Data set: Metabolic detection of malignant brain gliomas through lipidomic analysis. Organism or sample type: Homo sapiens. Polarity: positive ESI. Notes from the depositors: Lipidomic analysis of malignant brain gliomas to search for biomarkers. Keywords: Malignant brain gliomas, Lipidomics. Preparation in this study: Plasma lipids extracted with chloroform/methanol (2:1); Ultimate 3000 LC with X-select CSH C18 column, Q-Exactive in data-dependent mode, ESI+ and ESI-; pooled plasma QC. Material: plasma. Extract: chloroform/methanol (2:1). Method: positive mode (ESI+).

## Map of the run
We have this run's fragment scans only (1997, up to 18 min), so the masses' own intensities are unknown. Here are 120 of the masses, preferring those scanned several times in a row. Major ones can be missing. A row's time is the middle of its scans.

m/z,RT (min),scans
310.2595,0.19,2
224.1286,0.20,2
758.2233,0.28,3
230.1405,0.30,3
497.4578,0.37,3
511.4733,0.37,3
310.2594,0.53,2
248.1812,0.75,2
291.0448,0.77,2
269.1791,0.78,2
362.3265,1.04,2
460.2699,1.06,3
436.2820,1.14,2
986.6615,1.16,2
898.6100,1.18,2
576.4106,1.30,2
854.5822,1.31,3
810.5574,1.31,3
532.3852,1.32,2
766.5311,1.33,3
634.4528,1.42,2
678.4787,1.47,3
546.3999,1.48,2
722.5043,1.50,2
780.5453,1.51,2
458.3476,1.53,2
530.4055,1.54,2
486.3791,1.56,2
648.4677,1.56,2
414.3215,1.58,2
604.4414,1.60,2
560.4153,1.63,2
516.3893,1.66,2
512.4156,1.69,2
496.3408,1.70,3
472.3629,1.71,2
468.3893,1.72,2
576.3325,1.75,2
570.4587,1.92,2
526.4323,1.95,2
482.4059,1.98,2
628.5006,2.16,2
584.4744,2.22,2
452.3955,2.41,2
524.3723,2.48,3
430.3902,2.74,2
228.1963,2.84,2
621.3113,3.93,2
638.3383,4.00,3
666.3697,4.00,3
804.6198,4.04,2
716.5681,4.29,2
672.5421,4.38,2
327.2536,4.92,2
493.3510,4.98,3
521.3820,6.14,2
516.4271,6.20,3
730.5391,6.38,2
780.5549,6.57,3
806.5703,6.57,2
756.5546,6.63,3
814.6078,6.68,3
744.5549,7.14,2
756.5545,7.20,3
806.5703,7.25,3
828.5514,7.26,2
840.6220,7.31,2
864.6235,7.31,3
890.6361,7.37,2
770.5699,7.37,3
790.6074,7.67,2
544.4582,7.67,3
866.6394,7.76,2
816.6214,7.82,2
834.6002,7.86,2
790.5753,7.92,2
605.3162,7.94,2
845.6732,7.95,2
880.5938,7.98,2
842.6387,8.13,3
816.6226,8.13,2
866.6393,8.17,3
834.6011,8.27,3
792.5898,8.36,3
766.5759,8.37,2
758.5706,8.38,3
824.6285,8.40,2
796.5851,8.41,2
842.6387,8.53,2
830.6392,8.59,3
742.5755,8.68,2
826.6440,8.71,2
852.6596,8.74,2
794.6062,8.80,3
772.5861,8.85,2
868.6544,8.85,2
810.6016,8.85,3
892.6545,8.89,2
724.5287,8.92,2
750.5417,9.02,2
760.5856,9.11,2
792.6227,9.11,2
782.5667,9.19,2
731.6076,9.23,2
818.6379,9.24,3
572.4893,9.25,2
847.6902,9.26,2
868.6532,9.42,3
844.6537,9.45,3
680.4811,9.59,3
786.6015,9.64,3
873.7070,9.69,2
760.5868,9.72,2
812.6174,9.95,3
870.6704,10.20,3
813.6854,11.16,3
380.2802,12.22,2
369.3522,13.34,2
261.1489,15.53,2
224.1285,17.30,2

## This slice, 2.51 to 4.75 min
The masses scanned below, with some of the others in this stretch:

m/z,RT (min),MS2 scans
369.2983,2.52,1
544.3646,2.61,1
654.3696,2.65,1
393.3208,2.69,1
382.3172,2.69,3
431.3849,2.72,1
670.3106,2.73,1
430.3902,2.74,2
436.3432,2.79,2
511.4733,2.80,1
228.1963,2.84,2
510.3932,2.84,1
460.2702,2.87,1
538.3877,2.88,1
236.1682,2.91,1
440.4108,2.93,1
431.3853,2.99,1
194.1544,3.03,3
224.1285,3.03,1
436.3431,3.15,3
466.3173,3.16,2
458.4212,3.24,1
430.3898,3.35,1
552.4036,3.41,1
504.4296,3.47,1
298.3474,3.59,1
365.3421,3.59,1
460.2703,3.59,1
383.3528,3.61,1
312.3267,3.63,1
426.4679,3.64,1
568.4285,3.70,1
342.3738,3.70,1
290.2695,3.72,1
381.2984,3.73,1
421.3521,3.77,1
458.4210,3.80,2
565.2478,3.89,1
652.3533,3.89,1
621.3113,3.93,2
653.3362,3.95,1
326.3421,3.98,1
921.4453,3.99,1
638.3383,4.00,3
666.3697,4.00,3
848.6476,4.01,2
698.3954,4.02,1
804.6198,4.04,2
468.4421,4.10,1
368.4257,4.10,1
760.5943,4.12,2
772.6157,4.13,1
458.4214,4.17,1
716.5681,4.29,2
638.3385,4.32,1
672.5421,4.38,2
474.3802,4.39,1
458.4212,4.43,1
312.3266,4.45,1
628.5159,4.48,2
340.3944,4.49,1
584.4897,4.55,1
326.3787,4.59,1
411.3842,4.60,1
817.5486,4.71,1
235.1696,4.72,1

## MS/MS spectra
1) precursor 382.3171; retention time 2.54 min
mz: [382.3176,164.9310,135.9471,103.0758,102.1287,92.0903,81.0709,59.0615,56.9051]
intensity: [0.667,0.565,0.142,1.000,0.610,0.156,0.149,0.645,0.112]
Small ions: 103.0758 C5H11O2+, 102.1287 C6H16N+.

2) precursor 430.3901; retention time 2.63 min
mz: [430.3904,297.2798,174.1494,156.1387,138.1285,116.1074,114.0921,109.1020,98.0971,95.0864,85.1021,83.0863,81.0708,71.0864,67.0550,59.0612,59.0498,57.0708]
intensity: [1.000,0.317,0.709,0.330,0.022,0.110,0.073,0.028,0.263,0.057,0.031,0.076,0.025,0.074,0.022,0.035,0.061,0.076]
C25H52NO4+; most likely C25H51NO4 as [M+H]+. No structure assigned. (p = 0.96).
Peaks: 430.3904 precursor; 297.2798 C19H37O2+; 174.1494 C9H20NO2+; 156.1387 C9H18NO+; 116.1074 C6H14NO+; 114.0921 C6H12NO+; 98.0971 C6H12N+; 95.0864 C7H11+; 85.1021 C6H13+; 83.0863 C6H11+; 71.0864 C5H11+; 59.0498 C3H7O+; 57.0708 C4H9+
Ranked candidates for C25H51NO4 [M+H]+: CCCCCCCCCCCCCCCC(=O)OC(C)CN(CC(C)O)CC(C)O (in silico) (19%); other (81%)

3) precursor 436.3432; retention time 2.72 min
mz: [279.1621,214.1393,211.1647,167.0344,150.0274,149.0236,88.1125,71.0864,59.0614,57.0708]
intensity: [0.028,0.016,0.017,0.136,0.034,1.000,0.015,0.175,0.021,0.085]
C26H46NO4+; most likely C26H42O4 as [M+NH4]+. No structure assigned. (p = 0.93).
Peaks: 167.0344 C8H7O4+; 149.0236 C8H5O3+; 71.0864 C5H11+; 57.0708 C4H9+
Ranked candidates for C26H42O4 [M+NH4]+: Dinonyl phthalate, CCCCCCCCCOC(=O)c1ccccc1C(=O)OCCCCCCCCC (11%); Octyl decyl phthalate, CCCCCCCCCCOC(=O)c1ccccc1C(=O)OCCCCCCCC (5%); 1-O-heptyl 2-O-undecyl benzene-1,2-dicarboxylate, CCCCCCCCCCCOC(=O)c1ccccc1C(=O)OCCCCCCC (4%); bis(2-ethylheptyl) benzene-1,2-dicarboxylate, CCCCCC(CC)COC(=O)c1ccccc1C(=O)OCC(CC)CCCCC (3%); other (77%)

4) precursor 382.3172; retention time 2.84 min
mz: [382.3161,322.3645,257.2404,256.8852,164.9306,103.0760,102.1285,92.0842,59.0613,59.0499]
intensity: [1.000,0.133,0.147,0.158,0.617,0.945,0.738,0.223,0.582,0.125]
Small ions: 103.0760 C5H11O2+, 102.1285 C6H16N+, 59.0499 C3H7O+.

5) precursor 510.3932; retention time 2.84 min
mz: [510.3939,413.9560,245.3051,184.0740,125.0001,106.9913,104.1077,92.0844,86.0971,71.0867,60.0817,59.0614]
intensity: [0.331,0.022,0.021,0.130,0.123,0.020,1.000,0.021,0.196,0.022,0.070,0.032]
Lipid LPC O-18:0 (C26H56NO6P, [M+H]+), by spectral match.
Peaks: 510.3939 precursor; 184.0740 C5H15NO4P+; 125.0001 C2H6O4P+; 104.1077 C5H14NO+; 86.0971 C5H12N+; 71.0867 C5H11+; 60.0817 C3H10N+

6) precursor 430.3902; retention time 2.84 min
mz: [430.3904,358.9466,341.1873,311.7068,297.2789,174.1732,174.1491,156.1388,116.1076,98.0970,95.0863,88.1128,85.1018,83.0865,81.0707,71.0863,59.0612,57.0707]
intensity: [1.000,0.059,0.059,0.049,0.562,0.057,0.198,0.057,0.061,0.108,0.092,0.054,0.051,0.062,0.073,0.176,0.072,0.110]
C25H52NO4+; most likely C25H51NO4 as [M+H]+. No structure assigned. (p = 0.92).
Peaks: 430.3904 precursor; 174.1491 C9H20NO2+; 156.1388 C9H18NO+; 116.1076 C6H14NO+; 98.0970 C6H12N+; 95.0863 C7H11+; 88.1128 C5H14N+; 85.1018 C6H13+; 83.0865 C6H11+; 81.0707 C6H9+; 71.0863 C5H11+; 57.0707 C4H9+
Ranked candidates for C25H51NO4 [M+H]+: CCCCCCCCCCCCCCCC(=O)OC(C)CN(CC(C)O)CC(C)O (in silico) (19%); other (81%)

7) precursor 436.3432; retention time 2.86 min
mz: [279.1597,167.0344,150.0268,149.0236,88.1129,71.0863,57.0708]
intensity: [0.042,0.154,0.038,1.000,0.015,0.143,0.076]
C26H46NO4+; most likely C26H42O4 as [M+NH4]+. No structure assigned. (p = 0.93).
Peaks: 279.1597 C16H23O4+; 167.0344 C8H7O4+; 149.0236 C8H5O3+; 71.0863 C5H11+; 57.0708 C4H9+
Ranked candidates for C26H42O4 [M+NH4]+: Dinonyl phthalate, CCCCCCCCCOC(=O)c1ccccc1C(=O)OCCCCCCCCC (11%); Octyl decyl phthalate, CCCCCCCCCCOC(=O)c1ccccc1C(=O)OCCCCCCCC (5%); 1-O-heptyl 2-O-undecyl benzene-1,2-dicarboxylate, CCCCCCCCCCCOC(=O)c1ccccc1C(=O)OCCCCCCC (4%); bis(2-ethylheptyl) benzene-1,2-dicarboxylate, CCCCCC(CC)COC(=O)c1ccccc1C(=O)OCC(CC)CCCCC (3%); other (77%)

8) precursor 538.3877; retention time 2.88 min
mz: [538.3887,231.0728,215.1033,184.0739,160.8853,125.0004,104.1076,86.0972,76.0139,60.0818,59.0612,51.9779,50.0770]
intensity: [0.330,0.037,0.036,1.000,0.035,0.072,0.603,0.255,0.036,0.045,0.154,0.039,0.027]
Fragments are those of a lysophosphatidylcholine. Mass fits LPC 19:0, C27H56NO7P, as [M+H]+.
Peaks: 538.3887 precursor; 184.0739 C5H15NO4P+; 125.0004 C2H6O4P+; 104.1076 C5H14NO+; 86.0972 C5H12N+; 60.0818 C3H10N+

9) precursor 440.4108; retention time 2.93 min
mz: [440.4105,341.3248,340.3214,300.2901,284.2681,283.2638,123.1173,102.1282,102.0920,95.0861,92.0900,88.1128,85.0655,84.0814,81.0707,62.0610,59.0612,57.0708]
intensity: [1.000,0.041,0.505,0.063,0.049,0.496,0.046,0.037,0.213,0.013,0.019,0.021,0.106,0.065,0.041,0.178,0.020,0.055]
C27H54NO3+; most likely C27H53NO3 as [M+H]+. No structure assigned. (p = 0.97). Class: Fatty Acyls.
Peaks: 440.4105 precursor; 340.3214 C21H42NO2+; 300.2901 C18H38NO2+; 283.2638 C18H35O2+; 123.1173 C9H15+; 102.1282 C6H16N+; 102.0920 C5H12NO+; 88.1128 C5H14N+; 85.0655 C5H9O+; 84.0814 C5H10N+; 81.0707 C6H9+; 62.0610 C2H8NO+; 57.0708 C4H9+
Ranked candidates for C27H53NO3 [M+H]+: CCCCCCCCCCCCCCCC(=O)OCCN1C(C)(C)CC(O)CC1(C)C (in silico) (20%); other (80%)

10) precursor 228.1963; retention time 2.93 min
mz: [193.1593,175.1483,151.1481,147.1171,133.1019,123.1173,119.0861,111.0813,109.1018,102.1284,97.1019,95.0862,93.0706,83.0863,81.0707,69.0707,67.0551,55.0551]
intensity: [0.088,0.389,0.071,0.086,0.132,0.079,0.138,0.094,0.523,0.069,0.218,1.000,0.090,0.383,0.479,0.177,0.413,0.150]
Ion formula C13H26NO2+; adduct and structure open. (p = 1.00).
Peaks: 193.1593 C13H21O+; 175.1483 C13H19+; 151.1481 C11H19+; 147.1171 C11H15+; 133.1019 C10H13+; 123.1173 C9H15+; 119.0861 C9H11+; 111.0813 C7H11O+; 109.1018 C8H13+; 102.1284 C6H16N+; 97.1019 C7H13+; 95.0862 C7H11+; 93.0706 C7H9+; 83.0863 C6H11+; 81.0707 C6H9+; 69.0707 C5H9+; 67.0551 C5H7+; 55.0551 C4H7+

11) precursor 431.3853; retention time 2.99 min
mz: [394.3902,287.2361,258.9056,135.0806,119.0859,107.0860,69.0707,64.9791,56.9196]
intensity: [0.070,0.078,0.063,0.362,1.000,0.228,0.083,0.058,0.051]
Small ions: 119.0859 C9H11+, 107.0860 C8H11+, 69.0707 C5H9+. Tentative formulas, best first: C24H51N2O4+, score 0.27.

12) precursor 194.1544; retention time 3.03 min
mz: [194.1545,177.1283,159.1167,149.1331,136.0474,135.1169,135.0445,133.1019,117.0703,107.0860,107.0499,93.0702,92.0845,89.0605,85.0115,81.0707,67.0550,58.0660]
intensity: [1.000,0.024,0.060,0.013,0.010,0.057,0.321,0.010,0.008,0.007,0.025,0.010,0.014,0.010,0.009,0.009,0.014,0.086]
C12H20NO+; most likely C12H19NO as [M+H]+. No structure assigned.

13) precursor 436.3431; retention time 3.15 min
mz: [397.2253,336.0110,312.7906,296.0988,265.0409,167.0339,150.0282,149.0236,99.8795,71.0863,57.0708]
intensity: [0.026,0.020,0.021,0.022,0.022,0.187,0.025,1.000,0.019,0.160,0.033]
C26H46NO4+; most likely C26H42O4 as [M+NH4]+. No structure assigned. (p = 0.93). Class: Benzene and substituted derivatives.
Peaks: 167.0339 C8H7O4+; 149.0236 C8H5O3+; 71.0863 C5H11+
Ranked candidates for C26H42O4 [M+NH4]+: Dinonyl phthalate, CCCCCCCCCOC(=O)c1ccccc1C(=O)OCCCCCCCCC (11%); Octyl decyl phthalate, CCCCCCCCCCOC(=O)c1ccccc1C(=O)OCCCCCCCC (5%); 1-O-heptyl 2-O-undecyl benzene-1,2-dicarboxylate, CCCCCCCCCCCOC(=O)c1ccccc1C(=O)OCCCCCCC (4%); bis(2-ethylheptyl) benzene-1,2-dicarboxylate, CCCCCC(CC)COC(=O)c1ccccc1C(=O)OCC(CC)CCCCC (3%); other (77%)

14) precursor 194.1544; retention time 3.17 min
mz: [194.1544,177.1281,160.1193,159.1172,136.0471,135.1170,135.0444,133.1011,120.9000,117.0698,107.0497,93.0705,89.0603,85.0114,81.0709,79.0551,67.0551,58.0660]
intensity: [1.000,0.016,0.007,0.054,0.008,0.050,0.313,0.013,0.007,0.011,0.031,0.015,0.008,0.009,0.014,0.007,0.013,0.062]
C12H20NO+; most likely C12H19NO as [M+H]+. No structure assigned.

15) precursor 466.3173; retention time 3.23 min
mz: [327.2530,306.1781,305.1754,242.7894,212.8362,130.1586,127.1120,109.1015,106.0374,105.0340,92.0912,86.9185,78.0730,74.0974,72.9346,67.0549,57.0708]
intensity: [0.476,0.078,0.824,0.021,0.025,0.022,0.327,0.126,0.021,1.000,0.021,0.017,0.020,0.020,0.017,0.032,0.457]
C26H44NO6+; most likely C26H40O6 as [M+NH4]+. No structure assigned. (p = 1.00).
Peaks: 305.1754 C18H25O4+; 127.1120 C8H15O+; 109.1015 C8H13+; 105.0340 C7H5O+; 57.0708 C4H9+
Ranked candidates for C26H40O6 [M+NH4]+: 2,3-di(octanoyloxy)propyl benzoate, CCCCCCCC(=O)OCC(COC(=O)c1ccccc1)OC(=O)CCCCCCC (49%); CCCCCCCC(=O)OCC(COC(=O)CCCCCCC)OC(=O)c1ccccc1 (in silico) (4%); other (47%)

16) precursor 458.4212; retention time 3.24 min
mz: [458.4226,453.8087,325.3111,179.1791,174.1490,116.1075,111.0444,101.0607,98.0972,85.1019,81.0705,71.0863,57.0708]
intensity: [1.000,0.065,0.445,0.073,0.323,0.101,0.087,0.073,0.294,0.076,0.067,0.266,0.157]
Ion formula C27H56NO4+; adduct and structure open. (p = 0.97).
Peaks: 458.4226 precursor; 325.3111 C21H41O2+; 174.1490 C9H20NO2+; 116.1075 C6H14NO+; 111.0444 C6H7O2+; 101.0607 C5H9O2+; 98.0972 C6H12N+; 85.1019 C6H13+; 81.0705 C6H9+; 71.0863 C5H11+; 57.0708 C4H9+
Ranked candidates for C27H55NO4 [M+H]+: CCCCCCCCCCCCCCCCCC(=O)OC(C)CN(CC(C)O)CC(C)O (in silico) (12%); other (88%)

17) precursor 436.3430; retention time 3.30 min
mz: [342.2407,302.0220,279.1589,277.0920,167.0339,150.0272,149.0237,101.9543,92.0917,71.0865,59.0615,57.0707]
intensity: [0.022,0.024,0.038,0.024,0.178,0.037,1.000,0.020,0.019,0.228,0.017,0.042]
C26H46NO4+; most likely C26H42O4 as [M+NH4]+. No structure assigned. (p = 0.92). Class: Benzene and substituted derivatives.
Peaks: 167.0339 C8H7O4+; 149.0237 C8H5O3+; 71.0865 C5H11+; 57.0707 C4H9+
Ranked candidates for C26H42O4 [M+NH4]+: Dinonyl phthalate, CCCCCCCCCOC(=O)c1ccccc1C(=O)OCCCCCCCCC (11%); Octyl decyl phthalate, CCCCCCCCCCOC(=O)c1ccccc1C(=O)OCCCCCCCC (5%); 1-O-heptyl 2-O-undecyl benzene-1,2-dicarboxylate, CCCCCCCCCCCOC(=O)c1ccccc1C(=O)OCCCCCCC (4%); bis(2-ethylheptyl) benzene-1,2-dicarboxylate, CCCCCC(CC)COC(=O)c1ccccc1C(=O)OCC(CC)CCCCC (3%); other (77%)

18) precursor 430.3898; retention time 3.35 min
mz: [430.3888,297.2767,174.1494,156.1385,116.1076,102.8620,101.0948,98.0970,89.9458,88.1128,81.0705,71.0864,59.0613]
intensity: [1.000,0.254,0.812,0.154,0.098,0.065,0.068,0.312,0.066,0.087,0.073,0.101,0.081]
C25H52NO4+; most likely C25H51NO4 as [M+H]+. No structure assigned. (p = 0.94).
Peaks: 430.3888 precursor; 174.1494 C9H20NO2+; 156.1385 C9H18NO+; 116.1076 C6H14NO+; 98.0970 C6H12N+; 88.1128 C5H14N+; 81.0705 C6H9+; 71.0864 C5H11+
Ranked candidates for C25H51NO4 [M+H]+: CCCCCCCCCCCCCCCC(=O)OC(C)CN(CC(C)O)CC(C)O (in silico) (19%); other (81%)

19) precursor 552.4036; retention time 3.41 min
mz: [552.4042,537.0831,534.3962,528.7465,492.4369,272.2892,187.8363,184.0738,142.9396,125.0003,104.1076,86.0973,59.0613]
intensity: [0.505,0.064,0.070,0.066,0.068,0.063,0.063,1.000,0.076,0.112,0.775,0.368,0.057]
Level 3: LPC 20:0 | C28H58NO7P | [M+H]+.
Peaks: 552.4042 precursor; 534.3962 C28H57NO6P+; 184.0738 C5H15NO4P+; 125.0003 C2H6O4P+; 104.1076 C5H14NO+; 86.0973 C5H12N+

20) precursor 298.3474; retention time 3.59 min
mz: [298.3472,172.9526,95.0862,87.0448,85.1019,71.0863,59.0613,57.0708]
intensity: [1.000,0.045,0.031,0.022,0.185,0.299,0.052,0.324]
Ion formula C20H44N+; adduct and structure open. (p = 1.00).
Peaks: 298.3472 precursor; 85.1019 C6H13+; 71.0863 C5H11+; 57.0708 C4H9+

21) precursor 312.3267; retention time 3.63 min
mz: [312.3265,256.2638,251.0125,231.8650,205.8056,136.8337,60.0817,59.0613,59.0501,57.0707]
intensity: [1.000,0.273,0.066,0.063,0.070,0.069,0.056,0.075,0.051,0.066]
Ion formula C20H42NO+; adduct and structure open. (p = 0.91).
Peaks: 312.3265 precursor; 256.2638 C16H34NO+; 60.0817 C3H10N+; 59.0501 C3H7O+; 57.0707 C4H9+
Ranked candidates for C20H41NO [M+H]+: Palmitamide, N-isobutyl-, CCCCCCCCCCCCCCCC(=O)NCC(C)C (9%); N-tert-butylhexadecanamide, CCCCCCCCCCCCCCCC(=O)NC(C)(C)C (8%); other (83%)

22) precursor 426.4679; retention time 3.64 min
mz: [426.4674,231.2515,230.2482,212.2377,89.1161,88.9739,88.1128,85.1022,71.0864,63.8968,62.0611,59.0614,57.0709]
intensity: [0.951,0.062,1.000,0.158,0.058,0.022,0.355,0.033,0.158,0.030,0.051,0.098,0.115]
Ion formula C28H60NO+; adduct and structure open. (p = 0.94).
Peaks: 426.4674 precursor; 230.2482 C14H32NO+; 212.2377 C14H30N+; 88.1128 C5H14N+; 71.0864 C5H11+; 62.0611 C2H8NO+; 57.0709 C4H9+

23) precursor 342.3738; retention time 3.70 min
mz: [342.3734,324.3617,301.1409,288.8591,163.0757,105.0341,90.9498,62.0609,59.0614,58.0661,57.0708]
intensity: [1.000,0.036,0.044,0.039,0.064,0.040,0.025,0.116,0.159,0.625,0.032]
Ion formula C22H48NO+; adduct and structure open. (p = 0.97).
Peaks: 342.3734 precursor; 62.0609 C2H8NO+; 58.0661 C3H8N+; 57.0708 C4H9+

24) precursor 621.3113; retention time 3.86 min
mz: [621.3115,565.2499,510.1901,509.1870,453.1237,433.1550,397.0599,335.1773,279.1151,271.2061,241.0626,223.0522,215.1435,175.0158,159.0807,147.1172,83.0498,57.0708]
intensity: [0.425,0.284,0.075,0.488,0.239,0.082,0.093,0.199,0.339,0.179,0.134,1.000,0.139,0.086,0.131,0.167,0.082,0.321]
Level 3: related to the [M+H]+ ion of Bis (2,4-di-tert-butylphenyl) pentaerythritol diphosphite, CC(C)(C)c1ccc(OP2OCC3(CO2)COP(Oc2ccc(C(C)(C)C)cc2C(C)(C)C)OC3)c(C(C)(C)C)c1, with +O (+15.9949 Da). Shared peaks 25, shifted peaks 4. That gives C33H50O7P2 ([M+H]+). The link is tentative.
Peaks: 621.3115 precursor; 509.1870 C25H35O7P2+; 453.1237 C21H27O7P2+; 335.1773 C12H33O6P2+; 279.1151 C15H20O3P+; 271.2061 C19H27O+; 241.0626 C11H14O4P+; 223.0522 C11H12O3P+; 215.1435 C15H19O+; 175.0158 C6H8O4P+; 159.0807 C11H11O+; 147.1172 C11H15+; 83.0498 C5H7O+; 57.0708 C4H9+

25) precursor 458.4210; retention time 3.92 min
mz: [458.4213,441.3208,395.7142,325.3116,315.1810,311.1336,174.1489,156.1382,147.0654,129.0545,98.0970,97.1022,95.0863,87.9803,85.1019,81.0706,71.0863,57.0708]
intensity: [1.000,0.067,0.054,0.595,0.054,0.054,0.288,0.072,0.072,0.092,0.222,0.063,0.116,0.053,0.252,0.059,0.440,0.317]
Ion formula C27H56NO4+; adduct and structure open. (p = 0.98).
Peaks: 458.4213 precursor; 325.3116 C21H41O2+; 174.1489 C9H20NO2+; 156.1382 C9H18NO+; 147.0654 C6H11O4+; 129.0545 C6H9O3+; 98.0970 C6H12N+; 97.1022 C7H13+; 95.0863 C7H11+; 85.1019 C6H13+; 81.0706 C6H9+; 71.0863 C5H11+; 57.0708 C4H9+

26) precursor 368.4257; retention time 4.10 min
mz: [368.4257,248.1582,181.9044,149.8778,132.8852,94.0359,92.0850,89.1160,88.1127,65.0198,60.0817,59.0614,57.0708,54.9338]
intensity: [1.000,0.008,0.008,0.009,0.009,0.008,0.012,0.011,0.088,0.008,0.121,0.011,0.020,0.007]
Ion formula C25H54N+; adduct and structure open. (p = 0.95).
Peaks: 368.4257 precursor; 88.1127 C5H14N+; 60.0817 C3H10N+; 57.0708 C4H9+
Ranked candidates for C25H54N [M]+: docosyl(trimethyl)azanium, CCCCCCCCCCCCCCCCCCCCCC[N+](C)(C)C (14%); diethyl-icosyl-methylazanium, CCCCCCCCCCCCCCCCCCCC[N+](C)(CC)CC (5%); other (81%)

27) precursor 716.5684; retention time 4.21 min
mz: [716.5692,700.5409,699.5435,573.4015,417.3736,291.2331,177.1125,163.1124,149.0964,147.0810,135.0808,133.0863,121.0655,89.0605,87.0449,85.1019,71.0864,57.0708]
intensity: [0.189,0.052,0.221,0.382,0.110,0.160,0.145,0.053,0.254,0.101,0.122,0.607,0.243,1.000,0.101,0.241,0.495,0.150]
Ion formula C40H78NO9+; adduct and structure open. (p = 0.93). Class: Phenol ethers.
Peaks: 716.5692 precursor; 700.5409 C39H74NO9+; 699.5435 C40H75O9+; 573.4015 C31H57O9+; 291.2331 C19H31O2+; 163.1124 C11H15O+; 149.0964 C10H13O+; 147.0810 C10H11O+; 135.0808 C9H11O+; 121.0655 C8H9O+; 87.0449 C4H7O2+; 85.1019 C6H13+; 71.0864 C5H11+; 57.0708 C4H9+

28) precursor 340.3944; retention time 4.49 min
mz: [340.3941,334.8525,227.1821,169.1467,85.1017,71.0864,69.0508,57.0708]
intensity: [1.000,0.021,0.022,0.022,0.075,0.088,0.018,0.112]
Ion formula C23H50N+; adduct and structure open. (p = 0.95).
Peaks: 340.3941 precursor; 85.1017 C6H13+; 71.0864 C5H11+; 57.0708 C4H9+

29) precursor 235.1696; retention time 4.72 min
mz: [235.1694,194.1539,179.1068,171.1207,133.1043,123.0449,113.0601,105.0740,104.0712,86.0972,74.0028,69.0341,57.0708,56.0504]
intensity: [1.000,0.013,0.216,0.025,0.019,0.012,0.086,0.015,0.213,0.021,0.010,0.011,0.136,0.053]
Ion formula C15H23O2+; adduct and structure open. (p = 0.99).
Peaks: 235.1694 precursor; 179.1068 C11H15O2+; 123.0449 C7H7O2+; 113.0601 C6H9O2+; 69.0341 C4H5O+; 57.0708 C4H9+
Ranked candidates for C15H22O2 [M+H]+: Petasol, C=C(C)C1CC2(C)C(=CC1=O)CCC(O)C2C (18%); 3,5-Ditert-butyl-4-hydroxybenzaldehyde, CC(C)(C)c1cc(C=O)cc(C(C)(C)C)c1O (12%); 3,5-Di-tert-butylsalicylaldehyde, CC(C)(C)c1cc(C=O)c(O)c(C(C)(C)C)c1 (4%); other (66%)

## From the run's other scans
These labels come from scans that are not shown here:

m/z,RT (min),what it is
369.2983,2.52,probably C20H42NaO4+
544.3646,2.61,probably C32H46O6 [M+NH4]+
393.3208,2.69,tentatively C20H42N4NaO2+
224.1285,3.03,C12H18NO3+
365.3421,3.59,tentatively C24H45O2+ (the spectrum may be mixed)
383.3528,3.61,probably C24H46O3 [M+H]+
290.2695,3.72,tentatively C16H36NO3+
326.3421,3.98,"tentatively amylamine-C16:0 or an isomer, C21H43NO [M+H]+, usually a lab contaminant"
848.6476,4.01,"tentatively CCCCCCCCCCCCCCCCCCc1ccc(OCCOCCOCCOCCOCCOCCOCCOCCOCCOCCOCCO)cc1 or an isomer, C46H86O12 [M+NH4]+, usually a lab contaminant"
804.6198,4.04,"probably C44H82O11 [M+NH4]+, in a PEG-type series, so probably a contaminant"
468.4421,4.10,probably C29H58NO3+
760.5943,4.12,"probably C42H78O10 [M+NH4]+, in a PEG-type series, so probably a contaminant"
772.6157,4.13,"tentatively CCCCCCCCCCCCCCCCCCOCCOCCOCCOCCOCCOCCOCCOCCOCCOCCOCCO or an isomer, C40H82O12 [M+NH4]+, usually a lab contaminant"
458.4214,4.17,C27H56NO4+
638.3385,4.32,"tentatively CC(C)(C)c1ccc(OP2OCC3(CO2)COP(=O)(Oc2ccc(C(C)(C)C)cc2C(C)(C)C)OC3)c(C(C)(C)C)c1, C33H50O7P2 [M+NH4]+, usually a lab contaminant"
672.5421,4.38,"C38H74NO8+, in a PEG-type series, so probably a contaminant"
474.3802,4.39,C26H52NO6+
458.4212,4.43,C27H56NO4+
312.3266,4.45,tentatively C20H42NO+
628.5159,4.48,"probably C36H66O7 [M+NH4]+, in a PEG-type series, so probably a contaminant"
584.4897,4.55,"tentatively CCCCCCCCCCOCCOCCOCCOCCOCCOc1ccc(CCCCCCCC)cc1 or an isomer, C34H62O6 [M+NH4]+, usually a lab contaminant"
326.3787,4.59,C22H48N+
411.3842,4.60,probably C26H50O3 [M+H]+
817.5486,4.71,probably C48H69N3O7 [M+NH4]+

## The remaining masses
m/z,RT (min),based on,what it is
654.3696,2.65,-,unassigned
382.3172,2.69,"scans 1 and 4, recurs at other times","unassigned (perhaps background, or a peak's tail)"
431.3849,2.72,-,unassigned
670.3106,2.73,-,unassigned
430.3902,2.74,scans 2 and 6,probably C25H51NO4 [M+H]+
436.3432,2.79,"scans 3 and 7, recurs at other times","probably C26H42O4 [M+NH4]+ (perhaps background, or a peak's tail)"
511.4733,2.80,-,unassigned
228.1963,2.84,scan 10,C13H26NO2+
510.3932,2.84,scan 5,"putatively LPC O-18:0, C26H56NO6P [M+H]+"
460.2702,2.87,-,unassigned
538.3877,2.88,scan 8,"LPC 19:0, C27H56NO7P [M+H]+"
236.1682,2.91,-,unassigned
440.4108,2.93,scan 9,probably C27H53NO3 [M+H]+
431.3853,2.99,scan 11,unassigned
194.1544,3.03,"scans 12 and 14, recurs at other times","probably C12H19NO [M+H]+ (perhaps background, or a peak's tail)"
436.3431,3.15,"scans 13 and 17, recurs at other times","probably C26H42O4 [M+NH4]+ (perhaps background, or a peak's tail)"
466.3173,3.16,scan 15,probably C26H40O6 [M+NH4]+
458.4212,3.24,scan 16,C27H56NO4+
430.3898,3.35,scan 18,probably C25H51NO4 [M+H]+
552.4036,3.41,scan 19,"LPC 20:0, C28H58NO7P [M+H]+"
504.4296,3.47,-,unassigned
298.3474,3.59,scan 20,C20H44N+
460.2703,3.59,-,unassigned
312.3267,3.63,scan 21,C20H42NO+
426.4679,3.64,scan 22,C28H60NO+
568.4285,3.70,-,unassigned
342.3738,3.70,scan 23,C22H48NO+
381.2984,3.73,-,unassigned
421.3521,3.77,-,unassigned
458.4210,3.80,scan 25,C27H56NO4+
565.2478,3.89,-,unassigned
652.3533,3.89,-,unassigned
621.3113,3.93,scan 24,probably C33H50O7P2 [M+H]+
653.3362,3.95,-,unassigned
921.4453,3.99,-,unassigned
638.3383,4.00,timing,probably [M+NH4]+ of the molecule that gives 621.3113 (C33H50O7P2)
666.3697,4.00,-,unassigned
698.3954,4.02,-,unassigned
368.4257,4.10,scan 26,C25H54N+
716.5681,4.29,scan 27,"C40H78NO9+, in a PEG-type series, so probably a contaminant"
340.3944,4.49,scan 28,C23H50N+
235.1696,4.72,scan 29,C15H23O2+

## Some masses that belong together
- At 3.93 min, 2 masses probably come from one molecule, C33H50O7P2: 621.3113 [M+H]+ and 638.3383 [M+NH4]+.